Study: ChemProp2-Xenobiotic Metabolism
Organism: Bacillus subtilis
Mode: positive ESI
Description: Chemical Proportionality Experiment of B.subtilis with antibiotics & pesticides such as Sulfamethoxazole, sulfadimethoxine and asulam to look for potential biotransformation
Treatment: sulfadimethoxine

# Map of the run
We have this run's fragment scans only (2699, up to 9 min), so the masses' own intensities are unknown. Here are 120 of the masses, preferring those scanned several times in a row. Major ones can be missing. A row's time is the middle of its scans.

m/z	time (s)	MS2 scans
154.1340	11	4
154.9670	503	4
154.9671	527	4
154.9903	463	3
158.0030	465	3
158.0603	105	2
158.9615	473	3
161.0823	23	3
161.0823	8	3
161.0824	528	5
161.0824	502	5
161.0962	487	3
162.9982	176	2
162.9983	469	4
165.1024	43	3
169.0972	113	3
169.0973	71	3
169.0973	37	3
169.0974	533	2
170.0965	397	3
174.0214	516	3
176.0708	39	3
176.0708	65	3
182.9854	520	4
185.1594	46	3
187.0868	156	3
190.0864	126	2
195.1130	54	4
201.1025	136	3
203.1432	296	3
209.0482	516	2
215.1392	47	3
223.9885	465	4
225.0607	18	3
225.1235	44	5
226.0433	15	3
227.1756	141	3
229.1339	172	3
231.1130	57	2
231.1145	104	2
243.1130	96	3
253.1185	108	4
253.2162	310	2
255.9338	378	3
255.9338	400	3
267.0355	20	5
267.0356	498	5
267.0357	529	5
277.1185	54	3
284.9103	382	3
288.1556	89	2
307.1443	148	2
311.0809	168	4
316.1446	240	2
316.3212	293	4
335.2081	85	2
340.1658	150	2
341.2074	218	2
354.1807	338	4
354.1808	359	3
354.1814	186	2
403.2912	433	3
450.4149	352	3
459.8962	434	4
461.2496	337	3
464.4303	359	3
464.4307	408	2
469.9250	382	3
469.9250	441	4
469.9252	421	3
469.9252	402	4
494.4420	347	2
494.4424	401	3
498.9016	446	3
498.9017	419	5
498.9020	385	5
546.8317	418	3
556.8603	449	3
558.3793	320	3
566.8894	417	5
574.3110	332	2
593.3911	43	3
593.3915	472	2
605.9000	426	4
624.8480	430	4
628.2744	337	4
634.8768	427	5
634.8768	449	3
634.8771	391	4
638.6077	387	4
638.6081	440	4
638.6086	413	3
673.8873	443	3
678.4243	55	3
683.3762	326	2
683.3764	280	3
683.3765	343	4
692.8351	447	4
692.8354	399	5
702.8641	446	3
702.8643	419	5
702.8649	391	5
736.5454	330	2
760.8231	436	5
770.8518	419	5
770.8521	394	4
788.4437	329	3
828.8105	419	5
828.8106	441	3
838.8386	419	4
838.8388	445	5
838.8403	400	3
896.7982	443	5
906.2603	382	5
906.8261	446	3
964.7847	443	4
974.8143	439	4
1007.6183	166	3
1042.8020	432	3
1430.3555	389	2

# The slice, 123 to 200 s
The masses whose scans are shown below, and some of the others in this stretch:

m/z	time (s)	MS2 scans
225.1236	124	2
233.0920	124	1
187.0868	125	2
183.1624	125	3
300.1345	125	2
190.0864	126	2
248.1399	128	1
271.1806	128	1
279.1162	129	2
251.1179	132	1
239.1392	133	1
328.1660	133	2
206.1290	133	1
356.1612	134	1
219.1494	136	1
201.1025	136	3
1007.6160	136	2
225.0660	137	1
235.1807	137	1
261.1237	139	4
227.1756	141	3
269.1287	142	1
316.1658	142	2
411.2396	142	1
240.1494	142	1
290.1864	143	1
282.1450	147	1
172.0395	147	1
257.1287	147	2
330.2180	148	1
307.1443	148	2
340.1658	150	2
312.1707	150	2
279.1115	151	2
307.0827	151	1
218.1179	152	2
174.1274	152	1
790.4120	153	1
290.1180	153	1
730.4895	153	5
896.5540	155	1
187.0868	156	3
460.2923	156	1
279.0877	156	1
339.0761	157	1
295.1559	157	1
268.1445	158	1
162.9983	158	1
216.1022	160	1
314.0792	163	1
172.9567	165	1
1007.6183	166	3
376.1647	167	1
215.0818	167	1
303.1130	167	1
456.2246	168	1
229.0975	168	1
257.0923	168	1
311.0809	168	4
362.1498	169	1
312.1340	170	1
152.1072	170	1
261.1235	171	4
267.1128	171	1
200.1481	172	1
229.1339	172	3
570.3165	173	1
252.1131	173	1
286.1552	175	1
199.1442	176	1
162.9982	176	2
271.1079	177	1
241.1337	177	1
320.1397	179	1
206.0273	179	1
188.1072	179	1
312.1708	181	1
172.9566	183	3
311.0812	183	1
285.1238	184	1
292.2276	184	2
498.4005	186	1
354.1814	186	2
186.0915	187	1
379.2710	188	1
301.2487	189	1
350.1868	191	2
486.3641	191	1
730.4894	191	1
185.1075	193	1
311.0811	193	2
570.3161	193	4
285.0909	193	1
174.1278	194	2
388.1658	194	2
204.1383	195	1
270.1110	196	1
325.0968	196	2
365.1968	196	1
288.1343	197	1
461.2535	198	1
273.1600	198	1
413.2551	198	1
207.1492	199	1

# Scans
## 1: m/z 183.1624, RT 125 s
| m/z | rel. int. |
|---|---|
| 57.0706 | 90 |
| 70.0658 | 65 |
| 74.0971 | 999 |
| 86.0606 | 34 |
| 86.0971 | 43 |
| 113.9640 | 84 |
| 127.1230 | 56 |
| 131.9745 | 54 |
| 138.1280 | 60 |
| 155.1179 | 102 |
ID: Fragments with one fitting formula: 138.1280 C9H16N+, 127.1230 C7H15N2+.

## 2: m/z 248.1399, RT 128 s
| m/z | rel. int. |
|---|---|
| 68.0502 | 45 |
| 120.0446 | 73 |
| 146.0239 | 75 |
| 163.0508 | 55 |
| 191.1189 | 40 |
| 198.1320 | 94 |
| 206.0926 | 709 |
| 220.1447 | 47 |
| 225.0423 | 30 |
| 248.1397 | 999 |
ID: Mass differences fit C3H6 to 206.0926. Tentative formulas, best first: C13H18N3O2+, score 0.27.

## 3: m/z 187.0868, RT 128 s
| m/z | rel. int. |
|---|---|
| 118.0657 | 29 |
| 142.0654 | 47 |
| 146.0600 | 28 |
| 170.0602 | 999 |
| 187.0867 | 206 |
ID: Mass differences fit NH3 to 170.0602. [M+H]+ of C11H10N2O, probably 3-(1H-indol-3-yl)prop-2-enamide, NC(=O)C=Cc1c[nH]c2ccccc12. Likely class: Indoles and derivatives.
Ranked candidates for C11H10N2O [M+H]+:
- 3-(1H-indol-3-yl)prop-2-enamide, NC(=O)C=Cc1c[nH]c2ccccc12 (0.72)
- 4-(1H-indol-3-yl)azetidin-2-one, O=C1CC(c2c[nH]c3ccccc23)N1 (0.04)
- other (0.24)

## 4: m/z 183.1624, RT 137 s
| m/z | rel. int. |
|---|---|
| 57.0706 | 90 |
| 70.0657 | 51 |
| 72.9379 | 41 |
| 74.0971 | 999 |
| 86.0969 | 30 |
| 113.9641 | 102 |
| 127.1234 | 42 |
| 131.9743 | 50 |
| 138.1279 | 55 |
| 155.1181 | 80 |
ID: Fragments with one fitting formula: 138.1279 C9H16N+, 70.0657 C4H8N+.

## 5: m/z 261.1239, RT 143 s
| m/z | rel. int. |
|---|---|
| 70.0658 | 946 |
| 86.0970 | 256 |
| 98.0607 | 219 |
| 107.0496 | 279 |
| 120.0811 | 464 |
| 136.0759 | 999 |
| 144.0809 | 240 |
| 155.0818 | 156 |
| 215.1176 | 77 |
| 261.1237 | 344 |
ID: Likely cyclo(tyrosyl-prolyl), O=C1NC(Cc2ccc(O)cc2)C(=O)N2CCCC12 or a close isomer (C14H16N2O3, [M+H]+). Likely class: Carboxylic acids and derivatives.

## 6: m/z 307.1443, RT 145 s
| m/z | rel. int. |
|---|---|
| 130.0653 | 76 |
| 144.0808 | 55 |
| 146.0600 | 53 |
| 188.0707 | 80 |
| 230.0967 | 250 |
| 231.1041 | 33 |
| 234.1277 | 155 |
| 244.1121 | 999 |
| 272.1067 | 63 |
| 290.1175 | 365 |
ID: Mass differences fit NH3 to 290.1175. [M+H]+ of C19H18N2O2, probably O=C(O)C1Cc2c([nH]c3ccccc23)C(Cc2ccccc2)N1.
Ranked candidates for C19H18N2O2 [M+H]+:
- O=C(O)C1Cc2c([nH]c3ccccc23)C(Cc2ccccc2)N1 (0.70)
- other (0.30)

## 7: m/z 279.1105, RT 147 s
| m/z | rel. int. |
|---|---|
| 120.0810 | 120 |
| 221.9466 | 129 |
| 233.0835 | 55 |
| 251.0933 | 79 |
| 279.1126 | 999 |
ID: Ion formula C15H16N2NaO2+; adduct and structure open. This ion alone may not settle the call.

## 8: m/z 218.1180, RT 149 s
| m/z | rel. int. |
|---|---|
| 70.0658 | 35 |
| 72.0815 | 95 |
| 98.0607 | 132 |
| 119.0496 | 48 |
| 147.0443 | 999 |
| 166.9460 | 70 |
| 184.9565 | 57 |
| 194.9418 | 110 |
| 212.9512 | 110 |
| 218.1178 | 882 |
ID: Tentatively 3-(4-hydroxyphenyl)-1-pyrrolidin-1-ylprop-2-en-1-one, O=C(C=Cc1ccc(O)cc1)N1CCCC1 (C13H15NO2, [M+H]+). Likely class: Cinnamic acids and derivatives.
Ranked candidates for C13H15NO2 [M+H]+:
- 3-(4-hydroxyphenyl)-1-pyrrolidin-1-ylprop-2-en-1-one, O=C(C=Cc1ccc(O)cc1)N1CCCC1 (0.64)
- other (0.36)

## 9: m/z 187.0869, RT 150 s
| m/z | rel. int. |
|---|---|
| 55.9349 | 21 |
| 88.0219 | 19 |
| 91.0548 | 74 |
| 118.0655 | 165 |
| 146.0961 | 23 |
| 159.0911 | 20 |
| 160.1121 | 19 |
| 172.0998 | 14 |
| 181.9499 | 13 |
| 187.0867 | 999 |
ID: Mass differences fit CO to 159.0911. Tentative composition C11H11N2O+.
Ranked candidates for C11H10N2O [M+H]+:
- 4-benzylidene-2-methyl-1H-imidazol-5-one, CC1=NC(=Cc2ccccc2)C(=O)N1 (0.19)
- other (0.81)

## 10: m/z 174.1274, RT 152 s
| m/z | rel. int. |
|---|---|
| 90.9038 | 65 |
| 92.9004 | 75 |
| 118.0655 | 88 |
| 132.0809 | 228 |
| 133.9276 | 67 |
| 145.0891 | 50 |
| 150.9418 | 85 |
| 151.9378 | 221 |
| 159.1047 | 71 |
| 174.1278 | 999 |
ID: Mass differences fit C3H6 to 132.0809, C4H8 to 118.0655. [M+H]+ of C12H15N, probably 2,2,4-Trimethyl-1,2-dihydroquinoline, CC1=CC(C)(C)Nc2ccccc21.

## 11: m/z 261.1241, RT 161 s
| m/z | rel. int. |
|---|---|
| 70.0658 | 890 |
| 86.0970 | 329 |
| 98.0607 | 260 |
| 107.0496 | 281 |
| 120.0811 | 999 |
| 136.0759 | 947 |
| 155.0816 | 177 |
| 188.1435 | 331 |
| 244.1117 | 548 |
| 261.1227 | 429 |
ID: Likely cyclo(tyrosyl-prolyl), O=C1NC(Cc2ccc(O)cc2)C(=O)N2CCCC12 or a close isomer (C14H16N2O3, [M+H]+). Likely class: Carboxylic acids and derivatives.

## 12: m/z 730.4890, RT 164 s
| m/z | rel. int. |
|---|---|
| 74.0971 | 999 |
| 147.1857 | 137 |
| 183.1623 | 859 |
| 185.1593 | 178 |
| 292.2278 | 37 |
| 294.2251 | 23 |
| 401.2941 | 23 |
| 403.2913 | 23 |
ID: Fragments with one fitting formula: 74.0971 C4H12N+. Tentative formulas, best first: C42H68NO9+, score 0.50.

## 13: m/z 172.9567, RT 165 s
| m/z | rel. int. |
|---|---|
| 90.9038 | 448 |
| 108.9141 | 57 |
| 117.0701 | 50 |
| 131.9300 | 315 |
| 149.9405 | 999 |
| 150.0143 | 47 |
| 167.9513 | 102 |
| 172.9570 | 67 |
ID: Reads as inorganic or metal-containing ion.

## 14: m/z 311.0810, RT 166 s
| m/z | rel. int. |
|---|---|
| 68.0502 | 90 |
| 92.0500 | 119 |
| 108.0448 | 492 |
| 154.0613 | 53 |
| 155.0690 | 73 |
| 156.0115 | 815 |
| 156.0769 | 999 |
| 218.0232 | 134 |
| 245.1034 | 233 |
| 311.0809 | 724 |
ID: Level 2: Sulfadimethoxine | C12H14N4O4S | [M+H]+ | COc1cc(NS(=O)(=O)c2ccc(N)cc2)nc(OC)n1 The spectrum does not separate it from Sulfadoxine (COc1ncnc(NS(=O)(=O)c2ccc(N)cc2)c1OC). (Benzenoids / Benzene and substituted derivatives)

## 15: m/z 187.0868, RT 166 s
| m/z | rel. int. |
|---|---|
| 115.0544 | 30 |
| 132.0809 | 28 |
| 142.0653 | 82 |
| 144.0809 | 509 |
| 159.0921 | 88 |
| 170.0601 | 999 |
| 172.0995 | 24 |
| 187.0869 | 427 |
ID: Likely formula C11H10N2O ([M+H]+, ion C11H11N2O+).
Ranked candidates for C11H10N2O [M+H]+:
- 3,9-dihydro-2H-pyrido[3,4-b]indol-1-ol, OC1=c2[nH]c3ccccc3c2=CCN1 (0.14)
- 1,2,4,9-tetrahydropyrido[3,4-b]indol-3-one, O=C1Cc2c([nH]c3ccccc23)CN1 (0.03)
- other (0.83)

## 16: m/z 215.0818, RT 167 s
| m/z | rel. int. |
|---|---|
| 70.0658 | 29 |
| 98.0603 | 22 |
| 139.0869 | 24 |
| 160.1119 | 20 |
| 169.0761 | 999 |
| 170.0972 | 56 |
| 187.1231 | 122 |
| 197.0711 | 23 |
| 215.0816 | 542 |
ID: Ion formula C12H11N2O2+; adduct and structure open.

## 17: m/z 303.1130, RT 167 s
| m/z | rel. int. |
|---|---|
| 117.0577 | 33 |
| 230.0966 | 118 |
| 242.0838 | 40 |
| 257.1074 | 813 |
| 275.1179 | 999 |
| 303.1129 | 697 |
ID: Likely formula C19H14N2O2 ([M+H]+, ion C19H15N2O2+). Likely class: Harmala alkaloids.
Ranked candidates for C19H14N2O2 [M+H]+:
- 1-(2-methylphenyl)-9H-pyrido[3,4-b]indole-3-carboxylic acid, Cc1ccccc1-c1nc(C(=O)O)cc2c1[nH]c1ccccc12 (0.34)
- 1-(3-methylphenyl)-9H-pyrido[3,4-b]indole-3-carboxylic acid, Cc1cccc(-c2nc(C(=O)O)cc3c2[nH]c2ccccc23)c1 (0.18)
- 1-(4-methylphenyl)-9H-pyrido[3,4-b]indole-3-carboxylic acid, Cc1ccc(-c2nc(C(=O)O)cc3c2[nH]c2ccccc23)cc1 (0.15)
- 1-benzyl-9H-pyrido[3,4-b]indole-3-carboxylic acid, O=C(O)c1cc2c([nH]c3ccccc32)c(Cc2ccccc2)n1 (0.05)
- 6-methyl-4-phenyl-9H-pyrido[3,4-b]indole-3-carboxylic acid, Cc1ccc2[nH]c3cnc(C(=O)O)c(-c4ccccc4)c3c2c1 (0.03)
- other (0.25)

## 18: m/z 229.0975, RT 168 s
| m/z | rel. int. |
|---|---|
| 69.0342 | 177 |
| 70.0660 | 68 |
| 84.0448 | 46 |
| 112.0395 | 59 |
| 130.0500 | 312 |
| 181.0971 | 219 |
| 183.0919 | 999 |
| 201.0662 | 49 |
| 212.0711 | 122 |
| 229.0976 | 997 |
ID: Ion formula C13H13N2O2+; adduct and structure open.

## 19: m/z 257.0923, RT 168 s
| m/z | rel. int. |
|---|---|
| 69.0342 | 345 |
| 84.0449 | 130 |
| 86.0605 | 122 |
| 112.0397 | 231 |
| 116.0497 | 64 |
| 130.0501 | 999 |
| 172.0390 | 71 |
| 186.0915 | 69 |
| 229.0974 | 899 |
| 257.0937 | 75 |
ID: Ion formula C14H13N2O3+; adduct and structure open.

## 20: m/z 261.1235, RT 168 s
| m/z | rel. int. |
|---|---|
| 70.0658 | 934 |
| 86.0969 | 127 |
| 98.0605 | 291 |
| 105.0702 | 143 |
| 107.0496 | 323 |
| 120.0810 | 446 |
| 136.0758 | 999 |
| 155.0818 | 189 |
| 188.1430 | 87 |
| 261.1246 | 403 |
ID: Likely cyclo(tyrosyl-prolyl), O=C1NC(Cc2ccc(O)cc2)C(=O)N2CCCC12 or a close isomer (C14H16N2O3, [M+H]+). Likely class: Carboxylic acids and derivatives.

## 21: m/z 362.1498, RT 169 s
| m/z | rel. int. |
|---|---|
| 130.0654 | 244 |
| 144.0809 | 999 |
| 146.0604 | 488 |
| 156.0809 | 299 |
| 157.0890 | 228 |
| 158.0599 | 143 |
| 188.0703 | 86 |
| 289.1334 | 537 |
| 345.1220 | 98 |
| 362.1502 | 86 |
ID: Likely formula C21H19N3O3 ([M+H]+, ion C21H20N3O3+). Likely class: Harmala alkaloids.
Ranked candidates for C21H19N3O3 [M+H]+:
- Indole-3-acetyl-L-tryptophan, O=C(Cc1c[nH]c2ccccc12)NC(Cc1c[nH]c2ccccc12)C(=O)O (0.12)
- O=C(O)C1Cc2c([nH]c3ccccc23)C(Cc2c[nH]c3ccc(O)cc23)N1 (in silico) (0.08)
- O=C(O)C1Cc2c([nH]c3ccccc23)C(Cc2c(O)[nH]c3ccccc23)N1 (in silico) (0.03)
- other (0.77)

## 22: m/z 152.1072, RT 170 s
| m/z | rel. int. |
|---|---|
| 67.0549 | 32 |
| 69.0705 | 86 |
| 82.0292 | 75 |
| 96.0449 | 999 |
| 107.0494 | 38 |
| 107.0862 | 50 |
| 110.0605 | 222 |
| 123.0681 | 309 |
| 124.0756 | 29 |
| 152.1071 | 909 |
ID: Ion formula C9H14NO+; adduct and structure open.

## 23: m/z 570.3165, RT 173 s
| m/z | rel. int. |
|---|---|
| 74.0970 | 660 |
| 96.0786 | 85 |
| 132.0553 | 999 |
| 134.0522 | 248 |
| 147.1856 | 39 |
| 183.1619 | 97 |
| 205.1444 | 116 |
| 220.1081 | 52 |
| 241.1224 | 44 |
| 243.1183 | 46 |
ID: Fragments with one fitting formula: 74.0970 C4H12N+. Tentative formulas, best first: C27H50NNaO8P+, score 0.17.

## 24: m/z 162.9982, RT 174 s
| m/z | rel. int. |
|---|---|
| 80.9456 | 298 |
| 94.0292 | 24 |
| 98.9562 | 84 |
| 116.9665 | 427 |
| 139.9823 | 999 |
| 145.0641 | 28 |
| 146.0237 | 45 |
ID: Reads as inorganic or metal-containing ion.

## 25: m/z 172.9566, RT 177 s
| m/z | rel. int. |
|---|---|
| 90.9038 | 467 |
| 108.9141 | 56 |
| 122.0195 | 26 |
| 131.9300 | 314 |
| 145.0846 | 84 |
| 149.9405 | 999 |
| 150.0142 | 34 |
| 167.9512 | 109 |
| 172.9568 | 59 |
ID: Reads as inorganic or metal-containing ion.

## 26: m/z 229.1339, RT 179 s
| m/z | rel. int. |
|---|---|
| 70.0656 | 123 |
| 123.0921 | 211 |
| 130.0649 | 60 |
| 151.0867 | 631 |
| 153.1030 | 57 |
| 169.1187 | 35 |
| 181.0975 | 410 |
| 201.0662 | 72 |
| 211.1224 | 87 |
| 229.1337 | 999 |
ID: Mass differences fit H2O to 211.1224, C6H6 to 151.0867. Tentative composition C14H17N2O+. This scan alone may not settle the call.

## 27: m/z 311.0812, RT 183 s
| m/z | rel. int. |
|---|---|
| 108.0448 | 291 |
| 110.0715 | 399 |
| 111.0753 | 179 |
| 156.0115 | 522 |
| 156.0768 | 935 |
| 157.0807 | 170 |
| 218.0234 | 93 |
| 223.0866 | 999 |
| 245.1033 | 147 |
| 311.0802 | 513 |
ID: Ion formula C12H15N4O4S+; adduct and structure open. Likely class: Benzene and substituted derivatives.

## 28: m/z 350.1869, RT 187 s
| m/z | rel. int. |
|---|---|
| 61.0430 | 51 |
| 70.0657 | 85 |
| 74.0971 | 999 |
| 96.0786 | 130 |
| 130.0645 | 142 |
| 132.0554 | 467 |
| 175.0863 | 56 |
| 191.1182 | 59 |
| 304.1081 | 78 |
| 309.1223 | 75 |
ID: Tentative composition C21H24N3O2+. This ion alone may not settle the call.

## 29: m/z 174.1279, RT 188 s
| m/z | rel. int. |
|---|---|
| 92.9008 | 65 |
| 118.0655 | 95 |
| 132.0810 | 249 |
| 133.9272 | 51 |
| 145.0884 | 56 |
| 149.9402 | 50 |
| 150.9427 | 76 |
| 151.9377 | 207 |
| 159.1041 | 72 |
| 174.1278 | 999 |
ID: Mass differences fit C3H6 to 132.0810, C4H8 to 118.0655. [M+H]+ of C12H15N, probably 2,2,4-Trimethyl-1,2-dihydroquinoline, CC1=CC(C)(C)Nc2ccccc21.

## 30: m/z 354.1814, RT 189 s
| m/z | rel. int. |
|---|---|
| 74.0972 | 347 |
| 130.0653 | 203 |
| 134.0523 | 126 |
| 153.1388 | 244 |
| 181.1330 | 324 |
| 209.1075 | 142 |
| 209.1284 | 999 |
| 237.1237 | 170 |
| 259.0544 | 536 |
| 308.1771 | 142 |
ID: Mass differences fit CH2O2 to 308.1771. Likely formula C20H23N3O3 ([M+H]+, ion C20H24N3O3+).

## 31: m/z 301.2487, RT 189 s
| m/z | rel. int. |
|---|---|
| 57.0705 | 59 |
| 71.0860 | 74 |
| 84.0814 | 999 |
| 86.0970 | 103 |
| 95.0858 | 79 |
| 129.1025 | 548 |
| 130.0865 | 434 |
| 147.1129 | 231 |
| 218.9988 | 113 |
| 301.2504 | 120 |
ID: Tentatively Lys-C10:0, CCCCCCCCCC(=O)NC(CCCCN)C(=O)O (C16H32N2O3, [M+H]+). Likely class: Carboxylic acids and derivatives.
Ranked candidates for C16H32N2O3 [M+H]+:
- Lys-C10:0, CCCCCCCCCC(=O)NC(CCCCN)C(=O)O (0.64)
- other (0.36)

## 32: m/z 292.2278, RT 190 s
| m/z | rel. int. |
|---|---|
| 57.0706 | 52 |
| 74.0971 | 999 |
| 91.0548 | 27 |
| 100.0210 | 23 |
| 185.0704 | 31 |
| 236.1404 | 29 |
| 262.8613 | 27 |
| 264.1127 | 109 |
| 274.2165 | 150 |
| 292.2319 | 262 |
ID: Mass differences fit H2O to 274.2165. Tentative composition C18H30NO2+.

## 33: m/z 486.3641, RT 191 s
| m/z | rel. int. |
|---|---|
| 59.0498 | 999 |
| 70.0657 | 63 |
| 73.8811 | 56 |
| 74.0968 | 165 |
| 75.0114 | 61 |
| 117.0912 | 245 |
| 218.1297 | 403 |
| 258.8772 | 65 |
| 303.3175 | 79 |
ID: Tentative composition C23H52NO9+.
Ranked candidates for C23H48O9 [M+NH4]+:
- CC(CO)OCC(C)OCC(C)OCC(C)OCC(C)OCC(C)OCC(C)OCCO (in silico) (0.11)
- CC(O)COC(C)COC(C)COC(C)COC(C)COC(C)COC(C)COCCO (in silico) (0.03)
- other (0.86)

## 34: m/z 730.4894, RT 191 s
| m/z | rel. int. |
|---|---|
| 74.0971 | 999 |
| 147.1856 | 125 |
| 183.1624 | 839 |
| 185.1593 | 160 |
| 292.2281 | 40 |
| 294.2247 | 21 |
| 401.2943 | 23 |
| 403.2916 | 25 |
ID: Fragments with one fitting formula: 74.0971 C4H12N+. Tentative formulas, best first: C42H68NO9+, score 0.52. If right, neutral C42H67NO9, [M+H]+.

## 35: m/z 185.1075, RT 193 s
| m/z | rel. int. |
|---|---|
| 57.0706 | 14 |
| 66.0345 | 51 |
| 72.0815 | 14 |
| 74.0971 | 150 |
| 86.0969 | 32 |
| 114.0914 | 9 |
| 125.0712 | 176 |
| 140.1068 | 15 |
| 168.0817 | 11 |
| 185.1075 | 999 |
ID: Likely formula C12H12N2 ([M+H]+, ion C12H13N2+).

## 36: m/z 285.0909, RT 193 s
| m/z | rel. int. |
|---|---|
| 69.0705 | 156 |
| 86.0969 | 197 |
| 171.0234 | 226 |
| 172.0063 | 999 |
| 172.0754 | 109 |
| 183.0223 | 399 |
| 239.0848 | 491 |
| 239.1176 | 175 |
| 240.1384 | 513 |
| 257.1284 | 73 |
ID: Mass differences fit CH2O2 to 239.0848. Likely formula C12H16N2O4S ([M+H]+, ion C12H17N2O4S+). Likely class: Carboxylic acids and derivatives.

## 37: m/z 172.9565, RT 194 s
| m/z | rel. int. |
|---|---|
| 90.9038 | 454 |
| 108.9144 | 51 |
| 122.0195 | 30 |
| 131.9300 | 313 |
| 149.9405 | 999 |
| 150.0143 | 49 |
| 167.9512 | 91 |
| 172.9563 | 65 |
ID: Reads as inorganic or metal-containing ion.

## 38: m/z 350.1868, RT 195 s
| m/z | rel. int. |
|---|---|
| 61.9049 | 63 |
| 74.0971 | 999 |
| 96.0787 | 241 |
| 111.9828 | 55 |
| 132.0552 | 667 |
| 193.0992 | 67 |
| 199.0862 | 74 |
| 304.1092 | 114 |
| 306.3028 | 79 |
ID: Tentative composition C21H24N3O2+. This ion alone may not settle the call.

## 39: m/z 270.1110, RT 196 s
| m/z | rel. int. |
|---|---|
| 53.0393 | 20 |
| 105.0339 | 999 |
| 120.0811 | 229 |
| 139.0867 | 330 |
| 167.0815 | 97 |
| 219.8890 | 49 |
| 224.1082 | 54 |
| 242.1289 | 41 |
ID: Fragments with one fitting formula: 139.0867 C7H11N2O+, 120.0811 C8H10N+. Often a marker: 120.0811 (phenylalanine immonium); isomers are possible.

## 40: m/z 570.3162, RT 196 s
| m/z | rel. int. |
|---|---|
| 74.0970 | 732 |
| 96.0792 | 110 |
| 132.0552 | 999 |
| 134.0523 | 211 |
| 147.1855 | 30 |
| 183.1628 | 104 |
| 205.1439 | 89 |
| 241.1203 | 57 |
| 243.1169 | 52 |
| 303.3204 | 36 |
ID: Fragments with one fitting formula: 74.0970 C4H12N+. Tentative formulas, best first: C27H50NNaO8P+, score 0.18.

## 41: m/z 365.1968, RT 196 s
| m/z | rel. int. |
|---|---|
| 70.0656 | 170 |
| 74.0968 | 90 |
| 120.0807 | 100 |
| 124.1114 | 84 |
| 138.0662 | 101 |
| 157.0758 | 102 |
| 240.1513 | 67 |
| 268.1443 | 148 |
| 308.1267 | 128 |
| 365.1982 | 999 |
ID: Likely formula C21H24N4O2 ([M+H]+, ion C21H25N4O2+). This scan alone may not settle the call.

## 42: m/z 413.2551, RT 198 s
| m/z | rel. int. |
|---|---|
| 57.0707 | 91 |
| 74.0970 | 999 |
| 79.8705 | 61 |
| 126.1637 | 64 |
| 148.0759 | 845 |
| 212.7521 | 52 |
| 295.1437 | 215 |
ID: Fragments with one fitting formula: 74.0970 C4H12N+. Tentative formulas, best first: C23H33N4O3+, score 0.39.

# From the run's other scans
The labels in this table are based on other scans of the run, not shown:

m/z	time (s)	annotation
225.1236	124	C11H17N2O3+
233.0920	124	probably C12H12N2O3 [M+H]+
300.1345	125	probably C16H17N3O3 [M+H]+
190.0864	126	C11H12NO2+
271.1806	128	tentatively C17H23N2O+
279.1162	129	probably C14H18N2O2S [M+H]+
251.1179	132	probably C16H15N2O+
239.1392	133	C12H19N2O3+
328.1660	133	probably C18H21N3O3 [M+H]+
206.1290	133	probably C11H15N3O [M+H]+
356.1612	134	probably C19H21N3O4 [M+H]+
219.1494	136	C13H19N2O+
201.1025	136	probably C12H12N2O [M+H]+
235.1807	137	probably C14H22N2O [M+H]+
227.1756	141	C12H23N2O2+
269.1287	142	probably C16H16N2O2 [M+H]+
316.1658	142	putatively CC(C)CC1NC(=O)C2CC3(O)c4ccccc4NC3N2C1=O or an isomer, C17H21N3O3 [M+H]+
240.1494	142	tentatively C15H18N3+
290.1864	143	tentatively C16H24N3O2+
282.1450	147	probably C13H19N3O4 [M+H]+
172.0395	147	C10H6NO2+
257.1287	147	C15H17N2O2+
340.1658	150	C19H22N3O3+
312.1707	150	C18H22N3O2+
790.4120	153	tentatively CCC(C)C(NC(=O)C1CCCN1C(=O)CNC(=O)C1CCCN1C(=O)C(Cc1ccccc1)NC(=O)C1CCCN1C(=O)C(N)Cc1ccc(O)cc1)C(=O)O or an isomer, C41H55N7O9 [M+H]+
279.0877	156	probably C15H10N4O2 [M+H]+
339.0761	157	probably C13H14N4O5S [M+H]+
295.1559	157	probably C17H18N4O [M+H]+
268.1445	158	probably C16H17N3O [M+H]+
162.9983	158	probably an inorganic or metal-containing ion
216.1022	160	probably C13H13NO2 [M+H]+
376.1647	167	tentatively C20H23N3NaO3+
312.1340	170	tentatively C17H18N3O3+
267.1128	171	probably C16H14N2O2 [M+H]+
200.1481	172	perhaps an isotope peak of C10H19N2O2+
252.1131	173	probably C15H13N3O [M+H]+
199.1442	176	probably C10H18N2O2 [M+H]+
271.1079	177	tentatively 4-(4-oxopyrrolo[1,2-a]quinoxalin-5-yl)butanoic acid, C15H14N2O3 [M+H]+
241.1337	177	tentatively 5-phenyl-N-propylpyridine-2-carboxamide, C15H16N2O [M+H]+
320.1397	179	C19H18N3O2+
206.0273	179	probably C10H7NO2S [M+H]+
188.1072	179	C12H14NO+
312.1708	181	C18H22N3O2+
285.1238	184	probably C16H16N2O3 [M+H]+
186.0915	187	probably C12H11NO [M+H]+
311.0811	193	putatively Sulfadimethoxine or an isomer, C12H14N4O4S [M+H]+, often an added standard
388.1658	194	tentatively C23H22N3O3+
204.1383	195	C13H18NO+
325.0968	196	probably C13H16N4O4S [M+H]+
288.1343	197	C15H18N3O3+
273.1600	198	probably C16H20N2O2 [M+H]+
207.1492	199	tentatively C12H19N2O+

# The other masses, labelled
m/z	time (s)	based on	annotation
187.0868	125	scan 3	likely 3-(1H-indol-3-yl)prop-2-enamide, C11H10N2O [M+H]+
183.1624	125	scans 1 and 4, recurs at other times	unassigned (perhaps background, or a peak's tail)
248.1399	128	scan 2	unassigned
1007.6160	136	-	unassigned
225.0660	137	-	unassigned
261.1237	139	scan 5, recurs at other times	likely cyclo(tyrosyl-prolyl) or an isomer, C14H16N2O3 [M+H]+ (perhaps background, or a peak's tail)
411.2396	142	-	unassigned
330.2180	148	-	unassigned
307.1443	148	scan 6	likely O=C(O)C1Cc2c([nH]c3ccccc23)C(Cc2ccccc2)N1, C19H18N2O2 [M+H]+
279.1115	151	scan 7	probably C15H16N2NaO2+
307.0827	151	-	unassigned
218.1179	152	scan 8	tentatively 3-(4-hydroxyphenyl)-1-pyrrolidin-1-ylprop-2-en-1-one, C13H15NO2 [M+H]+
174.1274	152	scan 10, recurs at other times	likely 2,2,4-Trimethyl-1,2-dihydroquinoline, C12H15N [M+H]+, usually a lab contaminant (perhaps background, or a peak's tail)
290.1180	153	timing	probably [M+H-NH3]+ of the molecule that gives 307.1443 (likely O=C(O)C1Cc2c([nH]c3ccccc23)C(Cc2ccccc2)N1)
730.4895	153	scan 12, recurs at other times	unassigned (perhaps background, or a peak's tail)
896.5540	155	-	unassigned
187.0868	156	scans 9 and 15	probably C11H10N2O [M+H]+
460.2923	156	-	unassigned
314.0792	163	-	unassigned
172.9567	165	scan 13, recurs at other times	probably an inorganic or metal-containing ion (perhaps background, or a peak's tail)
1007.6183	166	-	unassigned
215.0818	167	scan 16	C12H11N2O2+
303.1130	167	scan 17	probably C19H14N2O2 [M+H]+
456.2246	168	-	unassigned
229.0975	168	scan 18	C13H13N2O2+
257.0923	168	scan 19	C14H13N2O3+
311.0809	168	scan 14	putatively Sulfadimethoxine or an isomer, C12H14N4O4S [M+H]+, often an added standard
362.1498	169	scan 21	probably C21H19N3O3 [M+H]+
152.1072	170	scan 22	C9H14NO+
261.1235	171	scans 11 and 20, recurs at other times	likely cyclo(tyrosyl-prolyl) or an isomer, C14H16N2O3 [M+H]+ (perhaps background, or a peak's tail)
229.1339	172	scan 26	tentatively C14H17N2O+
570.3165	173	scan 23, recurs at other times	unassigned (perhaps background, or a peak's tail)
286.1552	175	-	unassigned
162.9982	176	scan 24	probably an inorganic or metal-containing ion
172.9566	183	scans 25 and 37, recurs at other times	probably an inorganic or metal-containing ion (perhaps background, or a peak's tail)
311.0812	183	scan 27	C12H15N4O4S+
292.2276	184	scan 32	tentatively C18H30NO2+
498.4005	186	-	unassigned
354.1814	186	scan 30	probably C20H23N3O3 [M+H]+
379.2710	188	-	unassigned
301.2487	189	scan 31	tentatively Lys-C10:0, C16H32N2O3 [M+H]+
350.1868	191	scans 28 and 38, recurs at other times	tentatively C21H24N3O2+ (perhaps background, or a peak's tail)
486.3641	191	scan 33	tentatively C23H52NO9+
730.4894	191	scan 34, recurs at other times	unassigned (perhaps background, or a peak's tail)
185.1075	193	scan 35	probably C12H12N2 [M+H]+
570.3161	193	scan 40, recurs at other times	unassigned (perhaps background, or a peak's tail)
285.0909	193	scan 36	probably C12H16N2O4S [M+H]+
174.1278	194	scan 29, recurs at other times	likely 2,2,4-Trimethyl-1,2-dihydroquinoline, C12H15N [M+H]+, usually a lab contaminant (perhaps background, or a peak's tail)
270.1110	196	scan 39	unassigned
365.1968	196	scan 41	probably C21H24N4O2 [M+H]+
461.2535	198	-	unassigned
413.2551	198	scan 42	unassigned

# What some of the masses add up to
- At 148 s, 2 masses probably come from one molecule, likely O=C(O)C1Cc2c([nH]c3ccccc23)C(Cc2ccccc2)N1 (C19H18N2O2): 307.1443 [M+H]+ and 290.1180 [M+H-NH3]+.